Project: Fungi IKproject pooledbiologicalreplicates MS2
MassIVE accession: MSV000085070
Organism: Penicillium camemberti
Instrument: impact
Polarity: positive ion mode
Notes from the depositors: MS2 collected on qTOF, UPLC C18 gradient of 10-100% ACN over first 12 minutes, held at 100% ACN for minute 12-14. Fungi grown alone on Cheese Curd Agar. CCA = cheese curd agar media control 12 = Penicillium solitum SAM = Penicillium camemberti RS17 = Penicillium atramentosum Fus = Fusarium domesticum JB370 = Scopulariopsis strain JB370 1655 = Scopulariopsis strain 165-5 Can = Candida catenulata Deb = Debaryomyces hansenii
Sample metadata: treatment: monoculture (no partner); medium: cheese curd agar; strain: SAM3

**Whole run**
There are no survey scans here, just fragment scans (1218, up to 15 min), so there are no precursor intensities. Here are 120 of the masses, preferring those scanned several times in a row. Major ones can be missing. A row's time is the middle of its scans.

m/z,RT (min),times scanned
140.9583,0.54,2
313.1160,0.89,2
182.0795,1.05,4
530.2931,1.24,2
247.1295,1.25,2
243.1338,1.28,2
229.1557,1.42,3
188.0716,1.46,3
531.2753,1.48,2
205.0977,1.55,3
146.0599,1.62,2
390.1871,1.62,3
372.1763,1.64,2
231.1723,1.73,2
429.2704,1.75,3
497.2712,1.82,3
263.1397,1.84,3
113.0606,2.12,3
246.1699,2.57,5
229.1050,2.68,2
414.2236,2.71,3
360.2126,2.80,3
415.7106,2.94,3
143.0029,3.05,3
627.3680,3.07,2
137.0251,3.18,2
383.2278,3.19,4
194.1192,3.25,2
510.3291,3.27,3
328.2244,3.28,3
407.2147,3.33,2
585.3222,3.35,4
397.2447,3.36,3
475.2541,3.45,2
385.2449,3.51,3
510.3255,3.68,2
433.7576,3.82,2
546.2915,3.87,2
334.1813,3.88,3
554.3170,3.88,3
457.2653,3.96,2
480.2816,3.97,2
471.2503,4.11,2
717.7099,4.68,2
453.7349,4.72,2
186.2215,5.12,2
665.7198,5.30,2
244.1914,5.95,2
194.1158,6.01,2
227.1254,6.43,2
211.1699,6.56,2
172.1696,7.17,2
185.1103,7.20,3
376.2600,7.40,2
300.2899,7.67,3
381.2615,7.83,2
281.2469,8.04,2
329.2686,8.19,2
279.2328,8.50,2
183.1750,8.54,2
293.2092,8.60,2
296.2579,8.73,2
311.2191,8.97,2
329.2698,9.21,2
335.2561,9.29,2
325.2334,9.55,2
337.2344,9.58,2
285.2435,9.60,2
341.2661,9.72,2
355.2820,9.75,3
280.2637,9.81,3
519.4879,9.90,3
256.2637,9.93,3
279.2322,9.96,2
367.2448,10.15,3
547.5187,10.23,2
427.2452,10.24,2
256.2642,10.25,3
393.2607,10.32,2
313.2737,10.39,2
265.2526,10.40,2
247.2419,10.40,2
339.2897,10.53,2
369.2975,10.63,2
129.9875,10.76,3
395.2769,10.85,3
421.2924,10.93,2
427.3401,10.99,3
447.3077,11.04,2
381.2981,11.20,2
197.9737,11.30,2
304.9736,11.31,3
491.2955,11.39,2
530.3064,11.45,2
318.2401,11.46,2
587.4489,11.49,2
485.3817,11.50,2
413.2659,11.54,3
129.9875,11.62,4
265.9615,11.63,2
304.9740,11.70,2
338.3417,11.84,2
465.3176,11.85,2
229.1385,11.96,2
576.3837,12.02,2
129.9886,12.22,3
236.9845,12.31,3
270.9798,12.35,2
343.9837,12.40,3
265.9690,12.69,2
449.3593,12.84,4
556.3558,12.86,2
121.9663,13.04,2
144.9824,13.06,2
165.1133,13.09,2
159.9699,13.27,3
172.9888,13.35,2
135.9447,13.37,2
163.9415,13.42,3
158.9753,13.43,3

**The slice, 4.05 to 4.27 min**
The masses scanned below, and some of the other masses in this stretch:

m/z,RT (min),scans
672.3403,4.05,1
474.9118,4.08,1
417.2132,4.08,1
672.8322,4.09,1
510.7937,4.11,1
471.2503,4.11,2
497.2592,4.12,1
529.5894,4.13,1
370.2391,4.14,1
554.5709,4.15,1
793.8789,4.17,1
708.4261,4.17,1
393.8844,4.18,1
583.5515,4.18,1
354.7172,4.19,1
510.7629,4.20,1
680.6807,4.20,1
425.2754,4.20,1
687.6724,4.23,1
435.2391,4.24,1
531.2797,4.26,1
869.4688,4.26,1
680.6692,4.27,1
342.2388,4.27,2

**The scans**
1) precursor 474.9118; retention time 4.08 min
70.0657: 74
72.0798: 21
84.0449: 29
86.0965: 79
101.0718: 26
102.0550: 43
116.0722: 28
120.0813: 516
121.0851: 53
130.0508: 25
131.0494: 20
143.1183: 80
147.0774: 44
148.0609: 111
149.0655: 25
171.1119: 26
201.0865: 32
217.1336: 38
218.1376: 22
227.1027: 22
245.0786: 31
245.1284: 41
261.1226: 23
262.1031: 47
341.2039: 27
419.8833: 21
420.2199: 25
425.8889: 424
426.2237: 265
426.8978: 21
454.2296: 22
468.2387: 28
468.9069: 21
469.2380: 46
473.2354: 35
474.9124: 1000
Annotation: Small ions: 120.0813 C8H10N+, 102.0550 C4H8NO2+, 86.0965 C5H12N+, 84.0449 C4H6NO+, 70.0657 C4H8N+.

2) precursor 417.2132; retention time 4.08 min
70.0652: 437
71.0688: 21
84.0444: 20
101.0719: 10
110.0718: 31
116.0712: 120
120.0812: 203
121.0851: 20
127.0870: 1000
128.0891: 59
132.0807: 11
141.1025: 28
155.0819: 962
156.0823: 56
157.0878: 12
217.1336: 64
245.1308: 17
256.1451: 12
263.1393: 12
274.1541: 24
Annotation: Ion C21H29N4O5+, likely [M+H]+ of C21H28N4O5; structure open. Confidence 0.98.
Structure candidates for C21H28N4O5 [M+H]+, most likely first: NCC(=O)N1CCCC1C(=O)NC(Cc1ccccc1)C(=O)N1CCCC1C(=O)O (in silico): 21% | other: 79%
Peaks: 217.1336: C13H17N2O+ | 155.0819: C7H11N2O2+ | 127.0870: C6H11N2O+ | 120.0812: C8H10N+ | 116.0712: C5H10NO2+ | 70.0652: C4H8N+

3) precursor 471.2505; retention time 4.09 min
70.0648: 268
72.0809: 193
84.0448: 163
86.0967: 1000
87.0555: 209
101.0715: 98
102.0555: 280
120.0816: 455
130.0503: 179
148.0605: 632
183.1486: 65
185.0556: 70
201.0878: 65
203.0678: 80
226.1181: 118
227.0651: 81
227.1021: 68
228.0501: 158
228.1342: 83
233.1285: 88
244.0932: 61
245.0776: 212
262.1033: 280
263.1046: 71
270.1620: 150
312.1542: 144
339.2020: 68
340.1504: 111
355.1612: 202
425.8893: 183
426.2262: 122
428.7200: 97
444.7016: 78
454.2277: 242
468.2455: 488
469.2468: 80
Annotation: Small ions: 130.0503 C5H8NO3+, 120.0816 C8H10N+, 102.0555 C4H8NO2+, 101.0715 C4H9N2O+, 87.0555 C3H7N2O+, 86.0967 C5H12N+, 84.0448 C4H6NO+, 72.0809 C4H10N+, 70.0648 C4H8N+.

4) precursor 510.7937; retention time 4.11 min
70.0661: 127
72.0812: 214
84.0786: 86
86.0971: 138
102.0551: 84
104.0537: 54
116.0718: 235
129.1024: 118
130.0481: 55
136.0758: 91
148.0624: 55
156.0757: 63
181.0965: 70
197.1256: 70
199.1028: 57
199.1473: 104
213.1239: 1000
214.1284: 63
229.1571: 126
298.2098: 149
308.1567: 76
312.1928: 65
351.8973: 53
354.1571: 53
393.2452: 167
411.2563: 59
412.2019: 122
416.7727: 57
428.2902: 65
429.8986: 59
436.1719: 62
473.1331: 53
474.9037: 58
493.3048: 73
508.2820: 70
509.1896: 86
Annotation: Small ions: 116.0718 C5H10NO2+, 102.0551 C4H8NO2+, 86.0971 C5H12N+, 72.0812 C4H10N+, 70.0661 C4H8N+.

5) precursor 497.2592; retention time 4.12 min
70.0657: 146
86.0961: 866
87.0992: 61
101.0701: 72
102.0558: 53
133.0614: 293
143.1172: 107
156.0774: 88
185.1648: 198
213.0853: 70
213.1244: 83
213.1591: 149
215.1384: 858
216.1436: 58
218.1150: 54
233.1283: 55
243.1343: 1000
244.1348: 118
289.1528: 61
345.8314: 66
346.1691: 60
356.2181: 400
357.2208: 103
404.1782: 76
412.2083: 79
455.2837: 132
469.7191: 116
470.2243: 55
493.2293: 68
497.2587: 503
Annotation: Small ions: 102.0558 C4H8NO2+, 86.0961 C5H12N+, 70.0657 C4H8N+.

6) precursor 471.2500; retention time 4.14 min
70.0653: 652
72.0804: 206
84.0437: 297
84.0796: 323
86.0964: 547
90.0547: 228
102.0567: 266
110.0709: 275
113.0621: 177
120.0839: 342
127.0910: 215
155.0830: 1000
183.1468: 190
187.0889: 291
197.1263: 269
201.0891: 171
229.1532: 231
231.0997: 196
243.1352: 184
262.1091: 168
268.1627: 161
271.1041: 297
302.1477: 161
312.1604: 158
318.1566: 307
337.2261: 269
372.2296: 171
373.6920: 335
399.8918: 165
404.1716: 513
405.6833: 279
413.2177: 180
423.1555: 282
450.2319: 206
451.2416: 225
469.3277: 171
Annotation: Small ions: 110.0709 C5H8N3+, 90.0547 C3H8NO2+, 86.0964 C5H12N+, 72.0804 C4H10N+, 70.0653 C4H8N+.

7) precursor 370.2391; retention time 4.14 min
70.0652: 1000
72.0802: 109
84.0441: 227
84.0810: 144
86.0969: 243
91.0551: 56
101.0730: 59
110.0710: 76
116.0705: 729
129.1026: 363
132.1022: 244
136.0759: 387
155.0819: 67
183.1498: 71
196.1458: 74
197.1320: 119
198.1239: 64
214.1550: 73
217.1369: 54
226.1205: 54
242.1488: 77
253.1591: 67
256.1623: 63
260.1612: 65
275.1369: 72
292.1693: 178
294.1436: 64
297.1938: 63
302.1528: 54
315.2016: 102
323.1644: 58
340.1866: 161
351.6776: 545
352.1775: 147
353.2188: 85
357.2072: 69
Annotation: Small ions: 116.0705 C5H10NO2+, 110.0710 C5H8N3+, 91.0551 C7H7+, 86.0969 C5H12N+, 84.0810 C5H10N+, 84.0441 C4H6NO+, 72.0802 C4H10N+, 70.0652 C4H8N+.

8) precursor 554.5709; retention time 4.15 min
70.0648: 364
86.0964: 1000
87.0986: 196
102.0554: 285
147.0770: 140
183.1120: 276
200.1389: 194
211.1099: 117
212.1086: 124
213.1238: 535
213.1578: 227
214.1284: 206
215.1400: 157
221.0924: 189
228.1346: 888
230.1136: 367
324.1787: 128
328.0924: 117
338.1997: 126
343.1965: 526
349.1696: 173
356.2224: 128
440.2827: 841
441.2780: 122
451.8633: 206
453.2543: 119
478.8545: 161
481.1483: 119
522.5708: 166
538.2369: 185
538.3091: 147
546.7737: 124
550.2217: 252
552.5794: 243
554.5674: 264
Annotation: Small ions: 102.0554 C4H8NO2+, 86.0964 C5H12N+, 70.0648 C4H8N+.

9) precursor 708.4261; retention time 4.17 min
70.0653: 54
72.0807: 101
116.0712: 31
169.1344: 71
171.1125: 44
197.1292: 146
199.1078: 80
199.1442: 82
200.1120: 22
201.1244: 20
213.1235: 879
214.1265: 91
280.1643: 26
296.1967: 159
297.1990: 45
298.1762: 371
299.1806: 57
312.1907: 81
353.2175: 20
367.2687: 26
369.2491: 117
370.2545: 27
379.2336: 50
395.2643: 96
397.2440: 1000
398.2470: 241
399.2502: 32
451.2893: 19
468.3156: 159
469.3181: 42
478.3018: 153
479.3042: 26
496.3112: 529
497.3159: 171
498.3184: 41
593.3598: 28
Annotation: [M+H]+ of C34H57N7O9; probably CC(C)C(NC(=O)C(NC(=O)C1CCCN1C(=O)C(N)C(C)O)C(C)C)C(=O)NC(C(=O)N1CCCC1C(=O)N1CCCC1C(=O)O)C(C)C or a near isomer. Confidence 0.79. Class: Polypeptides.
Peaks: 496.3112: C19H42N7O8+ | 298.1762: C14H24N3O4+ | 213.1235: C10H17N2O3+ | 199.1442: C10H19N2O2+ | 199.1078: C9H15N2O3+ | 197.1292: C10H17N2O2+ | 171.1125: C8H15N2O2+ | 169.1344: C9H17N2O+ | 72.0807: C4H10N+ | 70.0653: C4H8N+

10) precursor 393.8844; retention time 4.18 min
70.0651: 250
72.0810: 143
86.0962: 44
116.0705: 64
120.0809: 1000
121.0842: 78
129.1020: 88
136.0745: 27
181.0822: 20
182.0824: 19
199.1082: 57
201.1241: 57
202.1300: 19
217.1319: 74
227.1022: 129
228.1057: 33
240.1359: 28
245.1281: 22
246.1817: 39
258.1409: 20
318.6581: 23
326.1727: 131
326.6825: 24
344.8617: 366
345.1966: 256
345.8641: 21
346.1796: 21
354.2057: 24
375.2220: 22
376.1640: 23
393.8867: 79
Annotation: Small ions: 120.0809 C8H10N+, 116.0705 C5H10NO2+, 72.0810 C4H10N+, 70.0651 C4H8N+.

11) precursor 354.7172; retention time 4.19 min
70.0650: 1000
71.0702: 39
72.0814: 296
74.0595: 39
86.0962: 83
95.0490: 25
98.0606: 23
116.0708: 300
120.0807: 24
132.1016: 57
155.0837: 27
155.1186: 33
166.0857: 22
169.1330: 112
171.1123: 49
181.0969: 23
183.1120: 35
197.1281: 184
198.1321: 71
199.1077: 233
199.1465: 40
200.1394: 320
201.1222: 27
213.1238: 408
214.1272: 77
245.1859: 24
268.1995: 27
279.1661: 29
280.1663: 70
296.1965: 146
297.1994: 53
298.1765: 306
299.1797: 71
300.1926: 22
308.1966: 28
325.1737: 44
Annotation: Small ions: 116.0708 C5H10NO2+, 86.0962 C5H12N+, 72.0814 C4H10N+, 70.0650 C4H8N+.

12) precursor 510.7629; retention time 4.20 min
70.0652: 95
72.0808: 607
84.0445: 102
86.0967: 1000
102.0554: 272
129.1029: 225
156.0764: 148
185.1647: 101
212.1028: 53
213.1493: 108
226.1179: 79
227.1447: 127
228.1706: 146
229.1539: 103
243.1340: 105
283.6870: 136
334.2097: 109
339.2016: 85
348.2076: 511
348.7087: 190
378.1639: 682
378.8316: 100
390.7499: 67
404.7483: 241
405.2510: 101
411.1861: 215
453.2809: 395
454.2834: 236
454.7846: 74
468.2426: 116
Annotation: Precursor loses C6H10O5 to 348.7087. Small ions: 102.0554 C4H8NO2+, 86.0967 C5H12N+, 84.0445 C4H6NO+, 72.0808 C4H10N+, 70.0652 C4H8N+.

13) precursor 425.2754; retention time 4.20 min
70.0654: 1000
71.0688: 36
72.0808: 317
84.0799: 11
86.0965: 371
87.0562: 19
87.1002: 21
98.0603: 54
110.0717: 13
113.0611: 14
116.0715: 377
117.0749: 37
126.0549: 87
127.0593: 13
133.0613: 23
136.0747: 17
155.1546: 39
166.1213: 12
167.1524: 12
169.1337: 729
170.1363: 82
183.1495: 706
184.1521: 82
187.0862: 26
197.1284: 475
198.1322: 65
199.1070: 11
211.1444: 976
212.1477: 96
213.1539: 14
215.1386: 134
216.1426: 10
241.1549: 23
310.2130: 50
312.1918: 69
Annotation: Ion C21H37N4O5+, likely [M+H]+ of C21H36N4O5; structure open. Confidence 0.99.
Structure candidates for C21H36N4O5 [M+H]+, most likely first: CC(C)CC(N)C(=O)N1CCCC1C(=O)NC(C(=O)N1CCCC1C(=O)O)C(C)C (in silico): 11% | CCC(C)C(N)C(=O)N1CCCC1C(=O)NC(C(=O)N1CCCC1C(=O)O)C(C)C (in silico): 3% | other: 86%
Peaks: 312.1918: C15H26N3O4+ | 310.2130: C16H28N3O3+ | 215.1386: C10H19N2O3+ | 211.1444: C11H19N2O2+ | 197.1284: C10H17N2O2+ | 183.1495: C10H19N2O+ | 169.1337: C9H17N2O+ | 126.0549: C6H8NO2+ | 116.0715: C5H10NO2+ | 98.0603: C5H8NO+ | 86.0965: C5H12N+ | 72.0808: C4H10N+ | 70.0654: C4H8N+

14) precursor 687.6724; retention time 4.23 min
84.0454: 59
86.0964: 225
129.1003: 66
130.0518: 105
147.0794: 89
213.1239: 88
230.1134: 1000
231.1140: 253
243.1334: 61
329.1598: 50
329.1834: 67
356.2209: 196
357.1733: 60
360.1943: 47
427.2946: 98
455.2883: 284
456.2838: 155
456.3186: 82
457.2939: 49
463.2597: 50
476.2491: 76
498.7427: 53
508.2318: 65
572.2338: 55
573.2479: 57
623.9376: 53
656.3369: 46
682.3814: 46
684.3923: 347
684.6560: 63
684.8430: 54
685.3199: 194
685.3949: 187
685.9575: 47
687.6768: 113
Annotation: Small ions: 86.0964 C5H12N+, 84.0454 C4H6NO+.

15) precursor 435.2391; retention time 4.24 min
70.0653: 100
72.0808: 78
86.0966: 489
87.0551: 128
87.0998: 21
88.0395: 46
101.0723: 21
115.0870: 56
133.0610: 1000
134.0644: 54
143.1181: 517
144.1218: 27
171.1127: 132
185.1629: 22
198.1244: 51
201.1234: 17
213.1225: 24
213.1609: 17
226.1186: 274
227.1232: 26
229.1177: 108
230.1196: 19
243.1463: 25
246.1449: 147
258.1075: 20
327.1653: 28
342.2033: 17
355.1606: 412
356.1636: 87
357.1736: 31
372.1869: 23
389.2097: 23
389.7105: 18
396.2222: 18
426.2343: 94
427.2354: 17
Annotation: Small ions: 115.0870 C5H11N2O+, 87.0551 C3H7N2O+, 86.0966 C5H12N+, 72.0808 C4H10N+, 70.0653 C4H8N+.

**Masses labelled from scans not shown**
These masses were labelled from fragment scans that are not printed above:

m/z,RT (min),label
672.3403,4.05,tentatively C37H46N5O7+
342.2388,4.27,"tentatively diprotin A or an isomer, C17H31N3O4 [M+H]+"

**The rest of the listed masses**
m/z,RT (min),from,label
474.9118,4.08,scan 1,unassigned
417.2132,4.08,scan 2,probably C21H28N4O5 [M+H]+
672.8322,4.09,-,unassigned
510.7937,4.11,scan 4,unassigned
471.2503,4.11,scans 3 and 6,unassigned
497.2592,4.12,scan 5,unassigned
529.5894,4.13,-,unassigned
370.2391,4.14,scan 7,unassigned
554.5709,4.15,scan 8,unassigned
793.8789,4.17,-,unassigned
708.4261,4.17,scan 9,"likely CC(C)C(NC(=O)C(NC(=O)C1CCCN1C(=O)C(N)C(C)O)C(C)C)C(=O)NC(C(=O)N1CCCC1C(=O)N1CCCC1C(=O)O)C(C)C or an isomer, C34H57N7O9 [M+H]+"
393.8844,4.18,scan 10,unassigned
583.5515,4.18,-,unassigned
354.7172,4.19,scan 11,unassigned
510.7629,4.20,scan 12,unassigned
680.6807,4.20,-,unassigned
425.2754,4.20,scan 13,probably C21H36N4O5 [M+H]+
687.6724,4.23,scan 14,unassigned
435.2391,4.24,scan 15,unassigned
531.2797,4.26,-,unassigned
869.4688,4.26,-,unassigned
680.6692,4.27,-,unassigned